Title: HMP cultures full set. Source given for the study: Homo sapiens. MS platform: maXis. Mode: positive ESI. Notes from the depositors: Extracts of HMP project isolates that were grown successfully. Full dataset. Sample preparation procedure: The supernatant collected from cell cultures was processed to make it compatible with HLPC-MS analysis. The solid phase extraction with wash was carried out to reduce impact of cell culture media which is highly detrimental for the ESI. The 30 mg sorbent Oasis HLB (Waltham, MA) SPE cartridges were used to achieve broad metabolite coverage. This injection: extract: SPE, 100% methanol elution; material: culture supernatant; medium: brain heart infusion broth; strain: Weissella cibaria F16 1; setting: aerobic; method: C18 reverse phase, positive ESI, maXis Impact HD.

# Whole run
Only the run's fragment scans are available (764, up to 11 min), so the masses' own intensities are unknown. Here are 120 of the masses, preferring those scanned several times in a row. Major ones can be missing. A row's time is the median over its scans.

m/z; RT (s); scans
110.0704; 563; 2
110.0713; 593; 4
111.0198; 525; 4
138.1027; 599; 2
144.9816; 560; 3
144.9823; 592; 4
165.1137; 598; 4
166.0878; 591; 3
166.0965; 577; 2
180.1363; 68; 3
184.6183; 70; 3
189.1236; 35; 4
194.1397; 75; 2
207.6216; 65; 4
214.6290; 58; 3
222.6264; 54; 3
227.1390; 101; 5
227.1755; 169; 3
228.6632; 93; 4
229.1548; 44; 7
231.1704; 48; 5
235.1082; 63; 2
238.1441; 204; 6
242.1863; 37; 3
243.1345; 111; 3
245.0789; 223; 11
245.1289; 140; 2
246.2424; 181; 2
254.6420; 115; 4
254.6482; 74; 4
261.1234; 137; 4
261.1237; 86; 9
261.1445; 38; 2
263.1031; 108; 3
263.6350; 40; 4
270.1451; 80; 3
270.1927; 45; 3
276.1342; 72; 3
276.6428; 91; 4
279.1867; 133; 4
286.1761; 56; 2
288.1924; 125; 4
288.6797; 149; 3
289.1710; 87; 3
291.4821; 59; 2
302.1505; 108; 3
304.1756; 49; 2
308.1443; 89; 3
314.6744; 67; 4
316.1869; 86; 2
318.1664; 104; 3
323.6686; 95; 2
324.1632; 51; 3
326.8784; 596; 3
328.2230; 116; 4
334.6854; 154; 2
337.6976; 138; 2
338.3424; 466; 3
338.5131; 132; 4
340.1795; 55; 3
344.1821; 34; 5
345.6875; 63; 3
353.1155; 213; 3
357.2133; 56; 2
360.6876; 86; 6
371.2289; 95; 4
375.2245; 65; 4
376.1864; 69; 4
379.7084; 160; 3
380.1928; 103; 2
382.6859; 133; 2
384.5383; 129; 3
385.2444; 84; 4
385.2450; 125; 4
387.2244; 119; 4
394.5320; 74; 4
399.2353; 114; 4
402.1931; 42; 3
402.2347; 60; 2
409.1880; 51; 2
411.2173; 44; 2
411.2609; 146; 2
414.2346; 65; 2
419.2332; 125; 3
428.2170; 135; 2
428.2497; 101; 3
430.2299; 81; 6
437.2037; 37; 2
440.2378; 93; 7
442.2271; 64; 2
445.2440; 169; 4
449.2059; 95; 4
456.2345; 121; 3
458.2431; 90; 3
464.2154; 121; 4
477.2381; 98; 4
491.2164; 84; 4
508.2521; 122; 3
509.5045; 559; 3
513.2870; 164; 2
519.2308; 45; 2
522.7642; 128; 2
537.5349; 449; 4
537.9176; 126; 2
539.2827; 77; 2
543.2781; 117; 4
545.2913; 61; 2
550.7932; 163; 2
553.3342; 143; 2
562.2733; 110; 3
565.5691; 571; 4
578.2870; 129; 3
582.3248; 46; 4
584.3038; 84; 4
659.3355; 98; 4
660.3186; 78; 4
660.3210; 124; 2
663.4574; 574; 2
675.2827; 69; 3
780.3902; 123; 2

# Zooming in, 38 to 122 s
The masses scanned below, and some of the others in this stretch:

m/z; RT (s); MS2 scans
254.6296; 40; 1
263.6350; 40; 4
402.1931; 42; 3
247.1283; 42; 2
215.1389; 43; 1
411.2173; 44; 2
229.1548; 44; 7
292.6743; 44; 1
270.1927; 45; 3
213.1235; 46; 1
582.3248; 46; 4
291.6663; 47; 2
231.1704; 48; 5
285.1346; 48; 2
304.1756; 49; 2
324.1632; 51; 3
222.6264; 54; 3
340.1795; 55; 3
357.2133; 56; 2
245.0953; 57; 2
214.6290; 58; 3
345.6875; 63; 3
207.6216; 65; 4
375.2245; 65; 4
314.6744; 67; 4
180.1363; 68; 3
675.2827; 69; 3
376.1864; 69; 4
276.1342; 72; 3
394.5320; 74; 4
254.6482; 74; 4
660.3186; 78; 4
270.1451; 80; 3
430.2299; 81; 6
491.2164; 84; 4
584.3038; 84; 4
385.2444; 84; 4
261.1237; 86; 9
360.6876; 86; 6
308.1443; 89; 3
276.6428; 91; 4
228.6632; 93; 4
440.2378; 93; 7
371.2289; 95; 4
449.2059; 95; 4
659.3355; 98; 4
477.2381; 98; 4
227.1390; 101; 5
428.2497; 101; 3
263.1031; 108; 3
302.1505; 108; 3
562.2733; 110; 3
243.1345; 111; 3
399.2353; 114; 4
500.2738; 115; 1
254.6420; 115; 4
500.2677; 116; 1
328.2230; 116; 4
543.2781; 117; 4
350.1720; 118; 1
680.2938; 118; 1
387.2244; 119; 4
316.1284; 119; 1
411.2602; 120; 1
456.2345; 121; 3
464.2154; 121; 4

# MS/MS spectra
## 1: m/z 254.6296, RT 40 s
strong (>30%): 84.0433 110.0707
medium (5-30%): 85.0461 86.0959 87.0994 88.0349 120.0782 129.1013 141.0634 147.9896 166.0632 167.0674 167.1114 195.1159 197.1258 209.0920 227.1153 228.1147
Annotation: No annotation.

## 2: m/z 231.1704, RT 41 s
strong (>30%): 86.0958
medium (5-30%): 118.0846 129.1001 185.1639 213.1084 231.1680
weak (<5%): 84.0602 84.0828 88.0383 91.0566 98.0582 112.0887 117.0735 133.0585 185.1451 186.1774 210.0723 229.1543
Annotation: Likely ValylIsoleucine, CCC(C)C(NC(=O)C(N)C(C)C)C(=O)O or a close isomer (C11H22N2O3, [M+H]+). Class: Carboxylic acids and derivatives. This scan alone may not settle the call.
Fragment ions: 231.1680 = precursor | 185.1639 = C10H21N2O+ (loss of CH2O2) | 86.0958 = C5H12N+

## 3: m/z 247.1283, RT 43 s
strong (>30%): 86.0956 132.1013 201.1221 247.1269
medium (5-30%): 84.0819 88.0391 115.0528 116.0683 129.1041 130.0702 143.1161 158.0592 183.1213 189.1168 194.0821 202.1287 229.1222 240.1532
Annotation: Likely formula C10H18N2O5 ([M+H]+, ion C10H19N2O5+). Class: Carboxylic acids and derivatives. This scan alone may not settle the call.
Candidates for C10H18N2O5 [M+H]+, with the chance of each: Asp-Ile, CCC(C)C(NC(=O)C(N)CC(=O)O)C(=O)O (0.12) | beta-Aspartylleucine, CC(C)CC(NC(=O)CC(N)C(=O)O)C(=O)O (0.05) | aspartylleucine, CC(C)CC(NC(=O)C(N)CC(=O)O)C(=O)O (0.03) | something else (0.80)
Fragment ions: 247.1269 = precursor | 201.1221 = C9H17N2O3+ (loss of CH2O2) | 194.0821 = C10H12NO3+ (loss of 2 H2O + NH3) | 158.0592 = C10H8NO+ | 132.1013 = C6H14NO2+ | 115.0528 = C9H7+ | 88.0391 = C3H6NO2+ | 86.0956 = C5H12N+

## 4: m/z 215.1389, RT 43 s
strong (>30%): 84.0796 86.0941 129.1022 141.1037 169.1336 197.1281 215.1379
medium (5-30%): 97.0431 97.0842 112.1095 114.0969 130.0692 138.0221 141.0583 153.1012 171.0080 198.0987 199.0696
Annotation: Likely formula C10H18N2O3 ([M+H]+, ion C10H19N2O3+).
Fragment ions: 215.1379 = precursor | 197.1281 = C10H17N2O2+ (loss of H2O) | 169.1336 = C9H17N2O+ (loss of CH2O2) | 153.1012 = C8H13N2O+ (loss of C2H6O2) | 84.0796 = C5H10N+

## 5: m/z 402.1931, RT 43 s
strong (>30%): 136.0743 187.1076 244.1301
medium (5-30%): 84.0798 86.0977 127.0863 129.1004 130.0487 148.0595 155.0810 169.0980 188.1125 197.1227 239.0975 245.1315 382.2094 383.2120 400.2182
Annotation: Low-mass fragments fit 84.0798 C5H10N+.

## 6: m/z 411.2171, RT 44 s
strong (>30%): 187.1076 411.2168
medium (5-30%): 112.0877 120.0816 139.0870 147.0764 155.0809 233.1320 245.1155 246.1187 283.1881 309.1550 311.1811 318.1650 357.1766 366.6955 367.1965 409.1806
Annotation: Low-mass fragments fit 139.0870 C7H11N2O+.

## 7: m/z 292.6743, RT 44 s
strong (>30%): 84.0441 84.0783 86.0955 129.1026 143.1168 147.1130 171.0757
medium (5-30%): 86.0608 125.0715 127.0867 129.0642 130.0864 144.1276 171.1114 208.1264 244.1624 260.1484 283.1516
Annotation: Low-mass fragments fit 86.0955 C5H12N+, 86.0608 C4H8NO+, 84.0441 C4H6NO+. Often a marker: 86.0955 (leucine or isoleucine immonium), 84.0441 (glutamate or glutamine fragment); isomers are possible.

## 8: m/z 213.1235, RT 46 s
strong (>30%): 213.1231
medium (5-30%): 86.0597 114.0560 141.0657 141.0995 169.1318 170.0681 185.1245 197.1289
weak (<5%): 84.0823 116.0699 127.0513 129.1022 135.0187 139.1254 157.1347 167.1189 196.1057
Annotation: Likely formula C10H16N2O3 ([M+H]+, ion C10H17N2O3+).

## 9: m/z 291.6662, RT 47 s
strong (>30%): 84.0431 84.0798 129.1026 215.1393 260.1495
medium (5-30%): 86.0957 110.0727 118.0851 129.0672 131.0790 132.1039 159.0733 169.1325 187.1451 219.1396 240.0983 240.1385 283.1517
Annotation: Low-mass fragments fit 86.0957 C5H12N+, 84.0798 C5H10N+. Often a marker: 86.0957 (leucine or isoleucine immonium), 84.0798 (lysine or pipecolate immonium); isomers are possible.

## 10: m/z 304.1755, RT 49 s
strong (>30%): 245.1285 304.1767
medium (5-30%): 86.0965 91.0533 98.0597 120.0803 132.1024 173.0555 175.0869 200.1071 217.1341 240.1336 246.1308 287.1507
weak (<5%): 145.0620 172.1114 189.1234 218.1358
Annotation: Likely N=C(N)NCCCC1NC(=O)C(Cc2ccccc2)NC1=O or a close isomer (C15H21N5O2, [M+H]+). Class: Carboxylic acids and derivatives.
Fragment ions: 304.1767 = precursor | 287.1507 = C15H19N4O2+ (loss of NH3) | 245.1285 = C14H17N2O2+ (loss of CH5N3) | 217.1341 = C13H17N2O+ (loss of C2H5N3O) | 200.1071 = C13H14NO+ | 175.0869 = C10H11N2O+ | 172.1114 = C12H14N+ | 132.1024 = C6H14NO2+ | 98.0597 = C5H8NO+ | 91.0533 = C7H7+ | 86.0965 = C5H12N+

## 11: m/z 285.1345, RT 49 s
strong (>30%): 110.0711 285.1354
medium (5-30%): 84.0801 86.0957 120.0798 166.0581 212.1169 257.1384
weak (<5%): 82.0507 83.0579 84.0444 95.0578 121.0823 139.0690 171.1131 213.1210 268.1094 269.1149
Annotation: Tentatively CYCLO(-HIS-PHE), O=C1NC(Cc2cnc[nH]2)C(=O)NC1Cc1ccccc1 or a related isomer (C15H16N4O2, [M+H]+). Class: Carboxylic acids and derivatives.
Fragment ions: 285.1354 = precursor | 257.1384 = C14H17N4O+ (loss of CO) | 212.1169 = C13H14N3+ (loss of C2H3NO2) | 110.0711 = C5H8N3+ | 86.0957 = C5H12N+ | 84.0801 = C5H10N+ | 84.0444 = C4H6NO+

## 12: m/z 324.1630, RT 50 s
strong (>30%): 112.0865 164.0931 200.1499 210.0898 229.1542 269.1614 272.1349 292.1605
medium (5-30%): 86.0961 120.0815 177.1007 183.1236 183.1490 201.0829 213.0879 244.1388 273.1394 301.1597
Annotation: Low-mass fragments fit 86.0961 C5H12N+. Often a marker: 86.0961 (leucine or isoleucine immonium); isomers are possible.

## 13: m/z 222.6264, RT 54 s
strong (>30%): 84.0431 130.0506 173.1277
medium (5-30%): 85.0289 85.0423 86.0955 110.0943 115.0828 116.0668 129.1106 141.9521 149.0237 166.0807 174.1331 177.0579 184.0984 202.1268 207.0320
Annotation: Not annotated.

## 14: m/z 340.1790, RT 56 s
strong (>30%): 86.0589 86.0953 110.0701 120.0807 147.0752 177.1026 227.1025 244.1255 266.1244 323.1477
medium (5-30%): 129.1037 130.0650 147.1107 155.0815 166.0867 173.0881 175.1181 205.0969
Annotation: Tentatively Alogliptin, Cn1c(=O)cc(N2CCCC(N)C2)n(Cc2ccccc2C#N)c1=O or a related isomer (C18H21N5O2, [M+H]+). This scan alone may not settle the call.
Candidates for C18H21N5O2 [M+H]+, with the chance of each: Alogliptin, Cn1c(=O)cc(N2CCCC(N)C2)n(Cc2ccccc2C#N)c1=O (0.36) | something else (0.64)
Fragment ions: 323.1477 = C18H19N4O2+ (loss of NH3) | 205.0969 = C11H13N2O2+ | 177.1026 = C10H13N2O+ | 175.1181 = C6H15N4O2+ | 166.0867 = C9H12NO2+ | 155.0815 = C7H11N2O2+ | 130.0650 = C9H8N+ | 110.0701 = C5H8N3+ | 86.0953 = C5H12N+ | 86.0589 = C4H8NO+

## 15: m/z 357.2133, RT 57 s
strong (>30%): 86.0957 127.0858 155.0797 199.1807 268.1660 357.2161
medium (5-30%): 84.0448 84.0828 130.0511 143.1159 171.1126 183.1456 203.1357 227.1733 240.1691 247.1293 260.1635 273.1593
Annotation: Low-mass fragments fit 86.0957 C5H12N+, 84.0448 C4H6NO+. Often a marker: 86.0957 (leucine or isoleucine immonium); isomers are possible.

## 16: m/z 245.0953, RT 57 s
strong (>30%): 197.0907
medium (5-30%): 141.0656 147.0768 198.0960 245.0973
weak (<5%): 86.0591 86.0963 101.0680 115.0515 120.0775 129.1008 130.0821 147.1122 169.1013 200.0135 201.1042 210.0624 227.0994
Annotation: Tentatively CSCCC1NC(=O)C2CC(O)CN2C1=O or a related isomer (C10H16N2O3S, [M+H]+). Class: Carboxylic acids and derivatives.
Fragment ions: 245.0973 = precursor | 197.0907 = C9H13N2O3+ (loss of CH4S) | 147.0768 = C5H11N2O3+ (loss of C5H6S) | 141.0656 = C6H9N2O2+

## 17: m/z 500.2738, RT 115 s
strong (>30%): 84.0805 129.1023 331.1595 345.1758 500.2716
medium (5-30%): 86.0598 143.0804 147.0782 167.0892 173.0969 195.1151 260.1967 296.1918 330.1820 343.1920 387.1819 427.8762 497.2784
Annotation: Low-mass fragments fit 86.0598 C4H8NO+, 84.0805 C5H10N+. Often a marker: 84.0805 (lysine or pipecolate immonium); isomers are possible.

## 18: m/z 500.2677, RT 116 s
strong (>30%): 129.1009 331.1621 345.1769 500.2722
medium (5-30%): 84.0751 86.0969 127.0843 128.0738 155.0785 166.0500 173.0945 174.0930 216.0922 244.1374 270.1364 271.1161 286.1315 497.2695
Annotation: Low-mass fragments fit 86.0969 C5H12N+. Often a marker: 86.0969 (leucine or isoleucine immonium); isomers are possible.

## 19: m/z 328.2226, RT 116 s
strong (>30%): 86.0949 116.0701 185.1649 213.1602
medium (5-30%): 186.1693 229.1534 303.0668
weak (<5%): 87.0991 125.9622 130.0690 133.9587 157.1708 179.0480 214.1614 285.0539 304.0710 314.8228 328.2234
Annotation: Likely formula C16H29N3O4 ([M+H]+, ion C16H30N3O4+). Class: Carboxylic acids and derivatives.
Candidates for C16H29N3O4 [M+H]+, with the chance of each: Val-Leu-Pro, CC(C)CC(NC(=O)C(N)C(C)C)C(=O)N1CCCC1C(=O)O (0.29) | Val-Ile-Pro, CCC(C)C(NC(=O)C(N)C(C)C)C(=O)N1CCCC1C(=O)O (0.14) | Ile-Val-Pro, CCC(C)C(N)C(=O)NC(C(=O)N1CCCC1C(=O)O)C(C)C (0.06) | Leu-Val-Pro, CC(C)CC(N)C(=O)NC(C(=O)N1CCCC1C(=O)O)C(C)C (0.05) | something else (0.46)
Fragment ions: 328.2234 = precursor | 229.1534 = C11H21N2O3+ (loss of C5H9NO) | 213.1602 = C11H21N2O2+ | 185.1649 = C10H21N2O+ | 179.0480 = C13H7O+ | 116.0701 = C5H10NO2+

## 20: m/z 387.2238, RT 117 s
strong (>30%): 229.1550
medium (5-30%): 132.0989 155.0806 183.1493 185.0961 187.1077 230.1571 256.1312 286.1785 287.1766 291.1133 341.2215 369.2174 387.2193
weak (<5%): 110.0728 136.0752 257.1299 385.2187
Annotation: Likely formula C17H30N4O6 ([M+H]+, ion C17H31N4O6+).
Fragment ions: 387.2193 = precursor | 229.1550 = C11H21N2O3+ | 187.1077 = C8H15N2O3+ | 185.0961 = C13H13O+ | 183.1493 = C10H19N2O+ | 155.0806 = C7H11N2O2+ | 136.0752 = C8H10NO+

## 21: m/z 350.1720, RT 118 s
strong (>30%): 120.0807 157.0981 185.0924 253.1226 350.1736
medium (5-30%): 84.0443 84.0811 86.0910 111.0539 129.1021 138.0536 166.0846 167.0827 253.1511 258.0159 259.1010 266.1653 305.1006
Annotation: Low-mass fragments fit 84.0811 C5H10N+, 84.0443 C4H6NO+. Often a marker: 84.0811 (lysine or pipecolate immonium), 84.0443 (glutamate or glutamine fragment); isomers are possible.

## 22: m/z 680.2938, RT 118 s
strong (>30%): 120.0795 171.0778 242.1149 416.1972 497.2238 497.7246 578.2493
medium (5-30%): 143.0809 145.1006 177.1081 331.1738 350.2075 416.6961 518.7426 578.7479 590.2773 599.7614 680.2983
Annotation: Low-mass fragments fit 145.1006 C11H13+.

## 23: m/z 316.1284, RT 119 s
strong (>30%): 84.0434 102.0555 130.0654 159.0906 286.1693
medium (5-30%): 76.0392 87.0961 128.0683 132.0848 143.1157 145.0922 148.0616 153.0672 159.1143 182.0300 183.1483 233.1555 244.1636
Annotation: Likely formula C16H17N3O4 ([M+H]+, ion C16H18N3O4+).

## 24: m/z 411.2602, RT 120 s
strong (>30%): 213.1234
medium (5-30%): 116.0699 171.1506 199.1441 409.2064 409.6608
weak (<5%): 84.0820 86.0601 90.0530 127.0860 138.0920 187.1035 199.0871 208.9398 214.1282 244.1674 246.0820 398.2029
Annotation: Likely CC(C)C(N)C(=O)NC(C(=O)N1CCCC1C(=O)N1CCCC1C(=O)O)C(C)C or a close isomer (C20H34N4O5, [M+H]+).
Fragment ions: 213.1234 = C10H17N2O3+ | 199.1441 = C10H19N2O2+ | 138.0920 = C8H12NO+ | 116.0699 = C5H10NO2+ | 86.0601 = C4H8NO+

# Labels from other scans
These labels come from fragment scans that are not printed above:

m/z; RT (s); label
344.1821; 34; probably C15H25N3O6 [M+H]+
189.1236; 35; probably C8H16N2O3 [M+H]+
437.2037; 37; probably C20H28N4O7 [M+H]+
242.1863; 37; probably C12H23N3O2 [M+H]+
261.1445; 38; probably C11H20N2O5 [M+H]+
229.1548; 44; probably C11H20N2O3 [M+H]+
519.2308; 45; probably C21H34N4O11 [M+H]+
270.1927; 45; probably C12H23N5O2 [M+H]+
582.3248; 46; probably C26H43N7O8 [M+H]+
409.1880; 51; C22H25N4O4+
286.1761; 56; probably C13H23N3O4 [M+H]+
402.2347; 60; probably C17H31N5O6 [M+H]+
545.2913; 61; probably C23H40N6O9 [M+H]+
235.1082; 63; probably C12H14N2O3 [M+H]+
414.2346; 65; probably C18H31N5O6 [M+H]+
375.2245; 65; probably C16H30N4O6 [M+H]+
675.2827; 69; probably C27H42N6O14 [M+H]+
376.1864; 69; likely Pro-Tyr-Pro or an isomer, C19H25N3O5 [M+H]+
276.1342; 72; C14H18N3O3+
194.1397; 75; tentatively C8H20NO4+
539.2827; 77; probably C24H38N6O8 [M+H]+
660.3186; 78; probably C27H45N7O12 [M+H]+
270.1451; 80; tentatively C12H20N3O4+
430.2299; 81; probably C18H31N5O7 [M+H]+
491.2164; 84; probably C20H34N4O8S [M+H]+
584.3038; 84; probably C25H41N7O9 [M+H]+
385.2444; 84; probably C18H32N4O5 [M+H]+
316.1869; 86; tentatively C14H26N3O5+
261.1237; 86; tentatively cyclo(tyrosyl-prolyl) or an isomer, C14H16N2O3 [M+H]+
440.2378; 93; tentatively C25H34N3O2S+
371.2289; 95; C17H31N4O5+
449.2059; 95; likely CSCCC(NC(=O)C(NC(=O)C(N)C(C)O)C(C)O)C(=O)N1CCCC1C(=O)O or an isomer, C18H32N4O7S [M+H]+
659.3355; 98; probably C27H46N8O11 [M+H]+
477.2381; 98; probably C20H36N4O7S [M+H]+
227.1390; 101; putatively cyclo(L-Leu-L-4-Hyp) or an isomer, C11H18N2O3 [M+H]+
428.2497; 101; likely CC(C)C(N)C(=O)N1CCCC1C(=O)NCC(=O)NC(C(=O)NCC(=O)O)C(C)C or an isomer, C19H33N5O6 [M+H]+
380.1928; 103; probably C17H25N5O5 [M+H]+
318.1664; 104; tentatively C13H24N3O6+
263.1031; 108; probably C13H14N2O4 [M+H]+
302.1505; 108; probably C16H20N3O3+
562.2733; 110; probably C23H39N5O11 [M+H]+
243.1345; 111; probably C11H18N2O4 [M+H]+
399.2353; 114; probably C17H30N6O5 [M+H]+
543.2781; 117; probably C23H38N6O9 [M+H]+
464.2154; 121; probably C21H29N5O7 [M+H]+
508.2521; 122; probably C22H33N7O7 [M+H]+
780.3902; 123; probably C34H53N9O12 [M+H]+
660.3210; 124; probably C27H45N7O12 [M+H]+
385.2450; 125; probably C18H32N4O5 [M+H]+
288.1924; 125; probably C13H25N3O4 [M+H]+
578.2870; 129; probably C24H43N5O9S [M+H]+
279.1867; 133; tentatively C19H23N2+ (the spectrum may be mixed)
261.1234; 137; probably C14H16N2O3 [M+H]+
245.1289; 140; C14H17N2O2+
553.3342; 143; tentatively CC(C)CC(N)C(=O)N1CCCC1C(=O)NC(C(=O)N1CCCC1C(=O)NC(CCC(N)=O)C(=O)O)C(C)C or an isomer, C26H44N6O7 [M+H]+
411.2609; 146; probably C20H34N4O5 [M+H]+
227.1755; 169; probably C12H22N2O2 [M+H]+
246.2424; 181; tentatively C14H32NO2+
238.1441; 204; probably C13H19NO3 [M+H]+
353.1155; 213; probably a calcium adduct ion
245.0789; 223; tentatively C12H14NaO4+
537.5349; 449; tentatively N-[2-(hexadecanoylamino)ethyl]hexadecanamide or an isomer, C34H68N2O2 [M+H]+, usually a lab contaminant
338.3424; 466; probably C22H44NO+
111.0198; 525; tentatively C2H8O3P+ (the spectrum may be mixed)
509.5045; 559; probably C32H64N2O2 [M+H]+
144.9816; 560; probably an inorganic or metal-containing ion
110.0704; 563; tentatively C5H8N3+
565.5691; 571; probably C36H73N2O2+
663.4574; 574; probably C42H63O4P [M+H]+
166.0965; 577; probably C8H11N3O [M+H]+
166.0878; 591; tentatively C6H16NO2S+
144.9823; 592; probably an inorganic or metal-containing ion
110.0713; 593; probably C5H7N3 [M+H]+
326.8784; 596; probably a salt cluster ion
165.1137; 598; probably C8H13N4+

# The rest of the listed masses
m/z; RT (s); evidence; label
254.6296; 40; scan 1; unassigned
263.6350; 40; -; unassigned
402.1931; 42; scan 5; unassigned
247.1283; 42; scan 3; probably C10H18N2O5 [M+H]+
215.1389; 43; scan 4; probably C10H18N2O3 [M+H]+
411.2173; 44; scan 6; unassigned
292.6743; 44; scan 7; unassigned
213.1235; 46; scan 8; probably C10H16N2O3 [M+H]+
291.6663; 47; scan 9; unassigned
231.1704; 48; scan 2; likely ValylIsoleucine or an isomer, C11H22N2O3 [M+H]+
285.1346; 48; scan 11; tentatively CYCLO(-HIS-PHE) or an isomer, C15H16N4O2 [M+H]+
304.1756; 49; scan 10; likely N=C(N)NCCCC1NC(=O)C(Cc2ccccc2)NC1=O or an isomer, C15H21N5O2 [M+H]+
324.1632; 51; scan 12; unassigned
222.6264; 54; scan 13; unassigned
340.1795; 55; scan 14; tentatively Alogliptin or an isomer, C18H21N5O2 [M+H]+
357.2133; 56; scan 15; unassigned
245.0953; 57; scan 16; tentatively CSCCC1NC(=O)C2CC(O)CN2C1=O or an isomer, C10H16N2O3S [M+H]+
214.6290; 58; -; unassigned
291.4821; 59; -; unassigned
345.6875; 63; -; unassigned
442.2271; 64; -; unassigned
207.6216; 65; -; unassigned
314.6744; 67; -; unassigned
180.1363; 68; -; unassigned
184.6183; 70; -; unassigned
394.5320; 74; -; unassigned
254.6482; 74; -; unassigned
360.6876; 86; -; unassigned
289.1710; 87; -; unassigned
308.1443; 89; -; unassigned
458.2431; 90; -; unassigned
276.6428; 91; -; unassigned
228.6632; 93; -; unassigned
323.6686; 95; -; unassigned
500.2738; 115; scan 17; unassigned
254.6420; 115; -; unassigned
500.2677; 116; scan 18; unassigned
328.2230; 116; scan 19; probably C16H29N3O4 [M+H]+
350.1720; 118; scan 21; unassigned
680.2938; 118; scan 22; unassigned
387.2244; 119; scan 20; probably C17H30N4O6 [M+H]+
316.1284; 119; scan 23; probably C16H17N3O4 [M+H]+
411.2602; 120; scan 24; likely CC(C)C(N)C(=O)NC(C(=O)N1CCCC1C(=O)N1CCCC1C(=O)O)C(C)C or an isomer, C20H34N4O5 [M+H]+
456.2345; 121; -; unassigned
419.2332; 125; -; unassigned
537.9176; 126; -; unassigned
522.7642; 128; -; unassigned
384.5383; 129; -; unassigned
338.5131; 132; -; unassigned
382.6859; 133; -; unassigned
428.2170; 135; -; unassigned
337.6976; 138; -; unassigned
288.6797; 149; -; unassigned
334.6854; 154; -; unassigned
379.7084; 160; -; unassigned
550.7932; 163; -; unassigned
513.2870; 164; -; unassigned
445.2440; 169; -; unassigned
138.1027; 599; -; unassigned